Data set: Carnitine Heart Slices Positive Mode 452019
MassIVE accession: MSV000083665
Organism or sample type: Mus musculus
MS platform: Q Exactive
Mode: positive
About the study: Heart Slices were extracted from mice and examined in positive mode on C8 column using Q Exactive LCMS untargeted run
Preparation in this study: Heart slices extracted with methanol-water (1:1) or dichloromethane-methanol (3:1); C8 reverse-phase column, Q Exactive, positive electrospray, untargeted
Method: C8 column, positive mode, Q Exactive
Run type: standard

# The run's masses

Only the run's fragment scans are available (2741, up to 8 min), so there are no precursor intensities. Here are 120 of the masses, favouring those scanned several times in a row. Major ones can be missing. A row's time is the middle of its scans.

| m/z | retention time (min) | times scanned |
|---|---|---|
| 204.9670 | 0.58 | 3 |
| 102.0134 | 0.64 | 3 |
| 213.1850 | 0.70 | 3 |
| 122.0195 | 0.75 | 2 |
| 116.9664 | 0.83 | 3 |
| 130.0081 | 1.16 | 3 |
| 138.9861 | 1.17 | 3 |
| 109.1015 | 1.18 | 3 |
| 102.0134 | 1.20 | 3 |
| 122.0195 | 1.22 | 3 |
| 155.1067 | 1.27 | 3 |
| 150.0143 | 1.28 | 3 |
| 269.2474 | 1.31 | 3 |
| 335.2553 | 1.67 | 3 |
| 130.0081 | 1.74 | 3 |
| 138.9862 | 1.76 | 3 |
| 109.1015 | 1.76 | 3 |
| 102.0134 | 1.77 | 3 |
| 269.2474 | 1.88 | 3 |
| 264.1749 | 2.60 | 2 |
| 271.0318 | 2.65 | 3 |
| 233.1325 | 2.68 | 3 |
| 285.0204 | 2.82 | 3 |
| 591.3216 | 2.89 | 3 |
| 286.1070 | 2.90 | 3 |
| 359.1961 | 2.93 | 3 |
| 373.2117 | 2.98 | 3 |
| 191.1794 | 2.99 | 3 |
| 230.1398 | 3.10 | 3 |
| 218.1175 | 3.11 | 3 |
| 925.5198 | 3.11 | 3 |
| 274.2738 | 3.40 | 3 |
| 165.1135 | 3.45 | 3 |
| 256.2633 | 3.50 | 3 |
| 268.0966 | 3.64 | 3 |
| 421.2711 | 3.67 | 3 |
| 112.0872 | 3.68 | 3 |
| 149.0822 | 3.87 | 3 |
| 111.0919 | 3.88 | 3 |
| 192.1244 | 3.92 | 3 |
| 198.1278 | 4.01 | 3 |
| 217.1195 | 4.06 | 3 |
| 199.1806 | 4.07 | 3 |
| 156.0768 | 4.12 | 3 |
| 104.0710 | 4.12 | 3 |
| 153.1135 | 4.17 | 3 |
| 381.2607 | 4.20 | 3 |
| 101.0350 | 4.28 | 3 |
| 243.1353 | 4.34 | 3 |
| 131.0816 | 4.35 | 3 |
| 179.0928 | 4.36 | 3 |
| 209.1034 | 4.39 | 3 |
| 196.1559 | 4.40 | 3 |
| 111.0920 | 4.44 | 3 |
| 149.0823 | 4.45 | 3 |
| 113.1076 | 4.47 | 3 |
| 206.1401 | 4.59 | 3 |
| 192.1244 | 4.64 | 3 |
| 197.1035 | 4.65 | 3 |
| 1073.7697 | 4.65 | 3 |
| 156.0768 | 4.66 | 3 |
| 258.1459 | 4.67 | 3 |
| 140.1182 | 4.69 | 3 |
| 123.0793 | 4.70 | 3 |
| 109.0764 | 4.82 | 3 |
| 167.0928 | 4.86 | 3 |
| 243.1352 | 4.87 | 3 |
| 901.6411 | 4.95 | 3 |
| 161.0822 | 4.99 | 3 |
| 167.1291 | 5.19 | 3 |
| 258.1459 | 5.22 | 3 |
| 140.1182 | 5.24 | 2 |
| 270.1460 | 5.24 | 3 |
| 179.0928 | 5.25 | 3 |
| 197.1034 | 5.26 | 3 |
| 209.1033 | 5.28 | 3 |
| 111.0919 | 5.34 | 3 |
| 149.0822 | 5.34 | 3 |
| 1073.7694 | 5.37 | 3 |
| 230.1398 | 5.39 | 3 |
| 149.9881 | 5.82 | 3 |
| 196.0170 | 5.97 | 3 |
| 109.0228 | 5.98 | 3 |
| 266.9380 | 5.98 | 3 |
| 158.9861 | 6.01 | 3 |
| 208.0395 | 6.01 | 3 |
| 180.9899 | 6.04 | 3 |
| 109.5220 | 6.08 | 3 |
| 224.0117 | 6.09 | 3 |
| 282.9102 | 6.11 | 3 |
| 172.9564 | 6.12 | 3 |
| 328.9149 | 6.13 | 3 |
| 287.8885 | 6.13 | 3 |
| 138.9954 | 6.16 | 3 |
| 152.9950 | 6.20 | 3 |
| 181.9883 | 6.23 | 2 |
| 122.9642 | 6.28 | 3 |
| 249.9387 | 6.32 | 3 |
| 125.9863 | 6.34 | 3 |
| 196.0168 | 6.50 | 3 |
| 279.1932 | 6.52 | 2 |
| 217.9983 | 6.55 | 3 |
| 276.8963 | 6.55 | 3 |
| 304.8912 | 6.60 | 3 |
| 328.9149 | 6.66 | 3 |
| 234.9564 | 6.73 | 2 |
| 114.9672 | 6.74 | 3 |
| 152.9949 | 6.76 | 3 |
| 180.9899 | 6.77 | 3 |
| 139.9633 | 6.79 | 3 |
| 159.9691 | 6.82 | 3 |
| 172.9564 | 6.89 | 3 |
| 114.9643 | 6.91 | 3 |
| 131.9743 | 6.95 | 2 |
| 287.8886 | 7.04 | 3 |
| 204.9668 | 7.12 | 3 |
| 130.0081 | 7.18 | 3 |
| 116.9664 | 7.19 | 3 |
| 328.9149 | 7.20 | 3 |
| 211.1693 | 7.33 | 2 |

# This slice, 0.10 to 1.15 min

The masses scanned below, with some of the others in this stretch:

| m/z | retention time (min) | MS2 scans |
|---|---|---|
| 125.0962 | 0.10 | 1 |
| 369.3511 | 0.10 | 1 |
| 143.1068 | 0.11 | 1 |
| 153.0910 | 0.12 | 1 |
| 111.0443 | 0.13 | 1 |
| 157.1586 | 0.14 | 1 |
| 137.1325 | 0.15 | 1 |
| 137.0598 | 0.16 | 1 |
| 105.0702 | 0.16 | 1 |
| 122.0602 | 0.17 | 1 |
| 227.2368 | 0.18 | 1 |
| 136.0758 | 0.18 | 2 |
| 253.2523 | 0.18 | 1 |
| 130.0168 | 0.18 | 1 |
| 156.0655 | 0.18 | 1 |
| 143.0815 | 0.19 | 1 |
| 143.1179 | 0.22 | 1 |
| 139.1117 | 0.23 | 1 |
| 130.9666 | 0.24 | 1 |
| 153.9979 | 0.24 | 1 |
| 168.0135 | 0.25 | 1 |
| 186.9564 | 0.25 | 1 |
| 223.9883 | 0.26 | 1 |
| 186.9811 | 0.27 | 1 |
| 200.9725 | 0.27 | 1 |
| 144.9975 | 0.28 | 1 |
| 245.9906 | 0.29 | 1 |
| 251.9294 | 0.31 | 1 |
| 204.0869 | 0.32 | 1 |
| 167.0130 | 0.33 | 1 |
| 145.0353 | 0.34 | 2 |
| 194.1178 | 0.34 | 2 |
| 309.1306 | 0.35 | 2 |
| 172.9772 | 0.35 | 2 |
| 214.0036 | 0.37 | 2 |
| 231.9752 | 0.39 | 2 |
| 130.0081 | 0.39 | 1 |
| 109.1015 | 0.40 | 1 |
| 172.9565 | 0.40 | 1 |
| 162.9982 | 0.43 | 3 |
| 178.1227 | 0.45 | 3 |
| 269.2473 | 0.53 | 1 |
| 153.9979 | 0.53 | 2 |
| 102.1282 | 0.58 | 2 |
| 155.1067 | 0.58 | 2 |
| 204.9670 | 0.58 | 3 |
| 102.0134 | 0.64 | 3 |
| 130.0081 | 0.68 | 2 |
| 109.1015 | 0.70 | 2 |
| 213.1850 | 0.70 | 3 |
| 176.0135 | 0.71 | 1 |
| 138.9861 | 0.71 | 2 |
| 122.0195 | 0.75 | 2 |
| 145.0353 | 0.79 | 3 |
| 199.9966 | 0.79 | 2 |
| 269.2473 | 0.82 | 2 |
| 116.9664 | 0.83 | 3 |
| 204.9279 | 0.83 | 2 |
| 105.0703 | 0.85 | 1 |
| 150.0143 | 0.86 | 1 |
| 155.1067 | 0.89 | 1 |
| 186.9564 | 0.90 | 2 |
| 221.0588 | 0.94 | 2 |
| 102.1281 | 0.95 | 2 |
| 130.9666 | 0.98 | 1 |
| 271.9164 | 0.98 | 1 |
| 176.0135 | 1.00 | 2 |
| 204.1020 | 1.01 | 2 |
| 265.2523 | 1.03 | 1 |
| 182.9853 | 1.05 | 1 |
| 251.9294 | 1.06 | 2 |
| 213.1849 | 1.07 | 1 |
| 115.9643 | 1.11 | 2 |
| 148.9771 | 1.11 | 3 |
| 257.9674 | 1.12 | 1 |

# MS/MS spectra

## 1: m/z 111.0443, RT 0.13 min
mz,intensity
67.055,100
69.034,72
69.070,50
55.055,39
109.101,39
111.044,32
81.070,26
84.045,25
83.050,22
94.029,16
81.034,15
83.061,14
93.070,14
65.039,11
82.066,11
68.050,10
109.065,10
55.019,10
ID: C6H7O2+; most likely C6H6O2 as [M+H]+. No structure assigned. (p = 0.85).
Possible structures for C6H6O2 [M+H]+ (probability):
0.16 Hydroquinone, Oc1ccc(O)cc1
0.05 Catechol, Oc1ccccc1O
0.04 Resorcinol, Oc1cccc(O)c1
0.75 none of these

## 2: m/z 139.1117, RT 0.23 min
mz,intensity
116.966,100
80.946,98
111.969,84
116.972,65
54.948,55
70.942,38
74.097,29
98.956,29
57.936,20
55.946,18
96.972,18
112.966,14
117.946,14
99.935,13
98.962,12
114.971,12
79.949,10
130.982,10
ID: Likely inorganic or metal-containing ion. (p = 0.80)

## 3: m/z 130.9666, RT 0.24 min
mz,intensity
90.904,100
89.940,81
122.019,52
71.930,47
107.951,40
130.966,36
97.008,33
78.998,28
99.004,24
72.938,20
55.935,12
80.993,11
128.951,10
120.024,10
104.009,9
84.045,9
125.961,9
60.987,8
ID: Reads as iron adduct ion (FeC2H5NO2+). (p = 0.97)

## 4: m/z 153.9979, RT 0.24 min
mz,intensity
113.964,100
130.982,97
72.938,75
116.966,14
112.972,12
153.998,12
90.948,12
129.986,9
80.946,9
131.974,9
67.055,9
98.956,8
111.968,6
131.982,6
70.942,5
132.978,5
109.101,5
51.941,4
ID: Likely inorganic or metal-containing ion. (p = 0.80)

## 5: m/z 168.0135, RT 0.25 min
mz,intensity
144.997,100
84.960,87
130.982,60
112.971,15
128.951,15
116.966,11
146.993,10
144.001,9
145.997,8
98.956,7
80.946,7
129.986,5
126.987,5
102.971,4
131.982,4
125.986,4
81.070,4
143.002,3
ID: Likely inorganic or metal-containing ion. A better scan would help confirm this. (p = 0.78)

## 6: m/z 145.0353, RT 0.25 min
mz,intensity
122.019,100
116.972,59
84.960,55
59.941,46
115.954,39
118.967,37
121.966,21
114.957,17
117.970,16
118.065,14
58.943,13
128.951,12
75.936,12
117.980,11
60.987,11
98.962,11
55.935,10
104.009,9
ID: No confident match or formula.

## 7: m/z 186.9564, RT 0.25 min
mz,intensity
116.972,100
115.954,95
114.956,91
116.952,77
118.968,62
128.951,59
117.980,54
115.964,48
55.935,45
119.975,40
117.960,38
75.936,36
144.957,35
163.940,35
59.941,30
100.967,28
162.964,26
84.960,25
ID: Likely inorganic or metal-containing ion. (p = 0.80)

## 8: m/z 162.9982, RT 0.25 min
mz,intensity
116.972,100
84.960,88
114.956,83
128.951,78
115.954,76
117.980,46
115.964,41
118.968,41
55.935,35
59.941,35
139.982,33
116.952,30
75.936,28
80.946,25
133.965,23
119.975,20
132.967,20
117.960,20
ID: Likely inorganic or metal-containing ion. (p = 0.80)

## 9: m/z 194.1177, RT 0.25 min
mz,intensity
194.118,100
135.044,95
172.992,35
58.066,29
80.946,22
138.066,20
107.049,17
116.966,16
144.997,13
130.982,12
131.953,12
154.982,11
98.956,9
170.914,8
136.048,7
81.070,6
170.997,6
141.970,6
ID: C11H16NO2+; most likely C11H15NO2 as [M+H]+. No structure assigned.

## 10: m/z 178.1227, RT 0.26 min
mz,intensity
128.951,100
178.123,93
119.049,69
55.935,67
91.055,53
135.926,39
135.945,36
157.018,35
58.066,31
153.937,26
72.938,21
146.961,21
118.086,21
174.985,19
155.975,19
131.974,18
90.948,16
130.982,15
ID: Tentative composition C11H16NO+. The call may need more than this one scan. Some main peaks are unassigned, so the spectrum may be mixed.

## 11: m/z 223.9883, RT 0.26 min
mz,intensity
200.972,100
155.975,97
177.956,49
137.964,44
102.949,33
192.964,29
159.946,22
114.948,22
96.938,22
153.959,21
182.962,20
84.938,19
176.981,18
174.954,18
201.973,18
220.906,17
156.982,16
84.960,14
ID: Likely inorganic or metal-containing ion. (p = 0.65)

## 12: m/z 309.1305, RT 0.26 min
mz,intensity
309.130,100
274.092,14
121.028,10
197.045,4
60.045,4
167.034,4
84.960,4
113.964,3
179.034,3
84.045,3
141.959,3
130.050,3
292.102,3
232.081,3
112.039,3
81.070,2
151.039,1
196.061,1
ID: Peaks explained: 274.092 C11H16NO7+, 121.028 C7H5O2+. Tentative composition C11H21N2O8+. (p = 0.80).
Possible structures (probability):
0.09 5-N-Acetyl-2-deoxy-2,3-didehydro-neuraminic acid, CC(=O)NC1C(O)C=C(C(=O)O)OC1C(O)C(O)CO as [M+NH4]+
0.07 CC(=O)NC1C(O)CC(O)(C(=O)O)OC1C(O)C(O)CN as [M+H]+
0.84 none of these

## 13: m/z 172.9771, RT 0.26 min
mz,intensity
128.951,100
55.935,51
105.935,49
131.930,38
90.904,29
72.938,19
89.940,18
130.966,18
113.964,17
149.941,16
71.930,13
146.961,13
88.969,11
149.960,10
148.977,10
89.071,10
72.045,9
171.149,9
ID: Likely inorganic or metal-containing ion. (p = 0.80)

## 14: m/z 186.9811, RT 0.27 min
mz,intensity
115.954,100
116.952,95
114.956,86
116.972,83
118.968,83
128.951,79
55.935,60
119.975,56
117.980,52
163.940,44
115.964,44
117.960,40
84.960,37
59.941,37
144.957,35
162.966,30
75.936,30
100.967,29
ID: Likely inorganic or metal-containing ion. (p = 0.80)

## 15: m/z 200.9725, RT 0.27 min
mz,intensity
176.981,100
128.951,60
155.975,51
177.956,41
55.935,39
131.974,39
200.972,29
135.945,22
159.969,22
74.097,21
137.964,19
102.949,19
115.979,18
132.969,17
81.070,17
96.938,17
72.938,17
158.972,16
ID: Likely inorganic or metal-containing ion. (p = 0.65)

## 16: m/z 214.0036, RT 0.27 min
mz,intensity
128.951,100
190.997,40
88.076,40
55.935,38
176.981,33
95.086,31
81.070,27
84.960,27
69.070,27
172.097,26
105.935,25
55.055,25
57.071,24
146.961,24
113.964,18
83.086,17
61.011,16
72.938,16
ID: Neutral losses: C5H7NO3 to 84.960.

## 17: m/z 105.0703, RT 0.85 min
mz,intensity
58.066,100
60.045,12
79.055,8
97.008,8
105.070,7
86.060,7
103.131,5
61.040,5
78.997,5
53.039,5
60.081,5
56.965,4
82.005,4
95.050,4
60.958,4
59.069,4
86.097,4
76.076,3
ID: Tentative composition C8H9+. Possibly formed in the source. Some main peaks are unassigned, so the spectrum may be mixed.

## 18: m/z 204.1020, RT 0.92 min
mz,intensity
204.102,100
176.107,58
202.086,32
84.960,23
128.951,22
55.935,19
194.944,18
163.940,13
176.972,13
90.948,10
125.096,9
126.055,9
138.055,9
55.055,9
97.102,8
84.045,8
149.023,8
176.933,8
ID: Tentative composition C12H14NO2+. A better scan would help confirm this.

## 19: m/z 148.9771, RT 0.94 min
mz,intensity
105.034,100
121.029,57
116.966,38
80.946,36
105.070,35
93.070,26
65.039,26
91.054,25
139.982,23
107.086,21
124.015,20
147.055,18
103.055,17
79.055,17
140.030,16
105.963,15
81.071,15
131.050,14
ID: Unassigned.

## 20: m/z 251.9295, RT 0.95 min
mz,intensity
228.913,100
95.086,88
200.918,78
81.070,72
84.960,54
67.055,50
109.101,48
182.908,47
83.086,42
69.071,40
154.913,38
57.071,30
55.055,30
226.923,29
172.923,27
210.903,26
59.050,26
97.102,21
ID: Unassigned.

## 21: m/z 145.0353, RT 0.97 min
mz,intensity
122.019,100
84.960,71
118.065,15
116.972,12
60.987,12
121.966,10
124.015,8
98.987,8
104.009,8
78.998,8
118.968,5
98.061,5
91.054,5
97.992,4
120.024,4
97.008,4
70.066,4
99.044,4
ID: No annotation.

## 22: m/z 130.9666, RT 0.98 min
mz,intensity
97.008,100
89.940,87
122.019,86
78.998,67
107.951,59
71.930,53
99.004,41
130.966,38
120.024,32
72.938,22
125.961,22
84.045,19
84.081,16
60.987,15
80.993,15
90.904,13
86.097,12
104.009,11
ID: Reads as iron adduct ion (FeC2H5NO2+). A better scan would help confirm this. (p = 0.95)

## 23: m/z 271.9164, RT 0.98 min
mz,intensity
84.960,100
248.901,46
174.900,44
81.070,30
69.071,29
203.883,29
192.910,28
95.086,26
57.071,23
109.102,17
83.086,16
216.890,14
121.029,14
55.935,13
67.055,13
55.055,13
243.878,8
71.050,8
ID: Likely inorganic or metal-containing ion. (p = 0.80)

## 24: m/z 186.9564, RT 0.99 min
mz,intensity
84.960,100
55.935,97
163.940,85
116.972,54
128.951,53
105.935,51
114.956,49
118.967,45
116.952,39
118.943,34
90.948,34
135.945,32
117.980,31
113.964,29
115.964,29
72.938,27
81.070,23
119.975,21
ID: Likely inorganic or metal-containing ion. (p = 0.80)

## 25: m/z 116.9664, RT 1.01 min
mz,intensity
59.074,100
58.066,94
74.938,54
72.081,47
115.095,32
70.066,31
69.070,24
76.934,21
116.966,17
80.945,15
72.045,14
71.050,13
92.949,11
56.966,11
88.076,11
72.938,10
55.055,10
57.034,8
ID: Neutral losses: 2 H2O to 80.945.

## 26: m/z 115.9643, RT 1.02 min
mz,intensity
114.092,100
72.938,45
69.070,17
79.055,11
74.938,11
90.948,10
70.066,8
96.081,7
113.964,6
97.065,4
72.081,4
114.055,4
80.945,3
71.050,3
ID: No confident match or formula.

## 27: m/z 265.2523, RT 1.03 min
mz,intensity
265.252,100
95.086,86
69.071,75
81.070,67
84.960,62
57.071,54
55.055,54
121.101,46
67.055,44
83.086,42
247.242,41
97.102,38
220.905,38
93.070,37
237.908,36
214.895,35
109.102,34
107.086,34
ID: C18H33O+; most likely C18H34O2 as [M+H-H2O]+. No structure assigned. (p = 0.88)

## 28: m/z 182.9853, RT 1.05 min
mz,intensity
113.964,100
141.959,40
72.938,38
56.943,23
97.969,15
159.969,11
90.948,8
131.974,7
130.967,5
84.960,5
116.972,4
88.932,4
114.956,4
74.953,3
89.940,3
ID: Likely inorganic or metal-containing ion. (p = 0.80)

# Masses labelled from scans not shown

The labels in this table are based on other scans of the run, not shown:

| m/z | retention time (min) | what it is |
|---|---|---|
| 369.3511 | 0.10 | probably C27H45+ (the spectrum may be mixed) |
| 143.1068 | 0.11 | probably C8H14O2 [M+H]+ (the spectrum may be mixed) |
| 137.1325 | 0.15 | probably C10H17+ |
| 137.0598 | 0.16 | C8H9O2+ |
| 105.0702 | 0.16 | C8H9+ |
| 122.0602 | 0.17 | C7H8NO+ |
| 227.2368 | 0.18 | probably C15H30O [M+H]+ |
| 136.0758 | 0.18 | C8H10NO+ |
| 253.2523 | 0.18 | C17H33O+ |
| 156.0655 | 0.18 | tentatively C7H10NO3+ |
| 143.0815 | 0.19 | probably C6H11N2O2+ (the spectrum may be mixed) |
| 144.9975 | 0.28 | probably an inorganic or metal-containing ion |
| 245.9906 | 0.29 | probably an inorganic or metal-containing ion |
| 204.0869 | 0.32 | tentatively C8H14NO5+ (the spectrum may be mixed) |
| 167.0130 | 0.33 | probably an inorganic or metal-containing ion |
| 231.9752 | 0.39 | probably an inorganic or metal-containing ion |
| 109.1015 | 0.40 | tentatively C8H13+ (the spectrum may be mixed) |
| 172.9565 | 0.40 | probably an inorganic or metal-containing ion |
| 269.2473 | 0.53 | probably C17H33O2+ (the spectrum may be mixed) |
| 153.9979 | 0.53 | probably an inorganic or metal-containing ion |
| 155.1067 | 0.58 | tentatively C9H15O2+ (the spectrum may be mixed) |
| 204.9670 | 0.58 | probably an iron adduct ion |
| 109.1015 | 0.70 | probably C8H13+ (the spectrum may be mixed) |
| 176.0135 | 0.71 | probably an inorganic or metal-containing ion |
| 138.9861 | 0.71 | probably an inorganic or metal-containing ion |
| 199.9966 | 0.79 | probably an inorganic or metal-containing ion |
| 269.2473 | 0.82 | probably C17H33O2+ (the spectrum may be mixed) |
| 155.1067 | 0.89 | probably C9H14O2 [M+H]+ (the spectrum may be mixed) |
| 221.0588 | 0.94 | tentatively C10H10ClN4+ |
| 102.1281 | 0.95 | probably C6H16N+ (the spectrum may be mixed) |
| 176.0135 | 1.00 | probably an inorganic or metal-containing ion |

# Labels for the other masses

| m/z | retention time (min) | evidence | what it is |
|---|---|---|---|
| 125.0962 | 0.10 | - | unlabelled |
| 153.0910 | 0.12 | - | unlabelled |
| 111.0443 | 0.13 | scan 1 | probably C6H6O2 [M+H]+ |
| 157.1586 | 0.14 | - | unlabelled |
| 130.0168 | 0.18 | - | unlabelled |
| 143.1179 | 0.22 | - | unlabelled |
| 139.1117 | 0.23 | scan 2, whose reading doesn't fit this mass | unlabelled |
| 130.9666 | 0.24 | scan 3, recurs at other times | probably an iron adduct ion (perhaps background, or a peak's tail) |
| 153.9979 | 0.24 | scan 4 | probably an inorganic or metal-containing ion |
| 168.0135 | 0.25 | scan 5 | probably an inorganic or metal-containing ion |
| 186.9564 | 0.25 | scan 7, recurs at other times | probably an inorganic or metal-containing ion (perhaps background, or a peak's tail) |
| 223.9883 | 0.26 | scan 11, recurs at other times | probably an inorganic or metal-containing ion (perhaps background, or a peak's tail) |
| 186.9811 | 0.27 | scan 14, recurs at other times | probably an inorganic or metal-containing ion (perhaps background, or a peak's tail) |
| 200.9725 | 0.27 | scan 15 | probably an inorganic or metal-containing ion |
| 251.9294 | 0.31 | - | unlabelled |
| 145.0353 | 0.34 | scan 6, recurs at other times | unlabelled (perhaps background, or a peak's tail) |
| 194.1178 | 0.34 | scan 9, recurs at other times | probably C11H15NO2 [M+H]+ (perhaps background, or a peak's tail) |
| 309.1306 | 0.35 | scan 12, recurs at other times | tentatively C11H21N2O8+ (perhaps background, or a peak's tail) |
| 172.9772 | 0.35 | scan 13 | probably an inorganic or metal-containing ion |
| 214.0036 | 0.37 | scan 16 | unlabelled |
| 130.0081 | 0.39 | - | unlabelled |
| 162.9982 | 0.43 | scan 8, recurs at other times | probably an inorganic or metal-containing ion (perhaps background, or a peak's tail) |
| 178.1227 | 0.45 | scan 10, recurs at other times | tentatively C11H16NO+ (the spectrum may be mixed) (perhaps background, or a peak's tail) |
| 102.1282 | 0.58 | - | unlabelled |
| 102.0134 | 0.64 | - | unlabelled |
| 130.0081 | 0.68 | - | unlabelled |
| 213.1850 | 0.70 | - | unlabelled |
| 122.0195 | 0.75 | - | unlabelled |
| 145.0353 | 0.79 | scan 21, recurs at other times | unlabelled (perhaps background, or a peak's tail) |
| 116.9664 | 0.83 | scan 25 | unlabelled |
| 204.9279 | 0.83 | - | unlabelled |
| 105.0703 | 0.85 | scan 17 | tentatively C8H9+ (the spectrum may be mixed) |
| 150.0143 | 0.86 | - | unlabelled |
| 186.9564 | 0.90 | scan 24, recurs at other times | probably an inorganic or metal-containing ion (perhaps background, or a peak's tail) |
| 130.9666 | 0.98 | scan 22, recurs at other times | probably an iron adduct ion (perhaps background, or a peak's tail) |
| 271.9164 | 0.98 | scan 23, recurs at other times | probably an inorganic or metal-containing ion (perhaps background, or a peak's tail) |
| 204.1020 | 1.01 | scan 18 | tentatively C12H14NO2+ |
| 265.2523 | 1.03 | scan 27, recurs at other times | probably C18H34O2 [M+H-H2O]+ (perhaps background, or a peak's tail) |
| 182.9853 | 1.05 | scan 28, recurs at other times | probably an inorganic or metal-containing ion (perhaps background, or a peak's tail) |
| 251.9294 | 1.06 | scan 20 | unlabelled |
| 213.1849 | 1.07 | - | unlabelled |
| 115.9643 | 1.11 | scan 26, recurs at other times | unlabelled (perhaps background, or a peak's tail) |
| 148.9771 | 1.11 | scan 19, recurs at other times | unlabelled (perhaps background, or a peak's tail) |
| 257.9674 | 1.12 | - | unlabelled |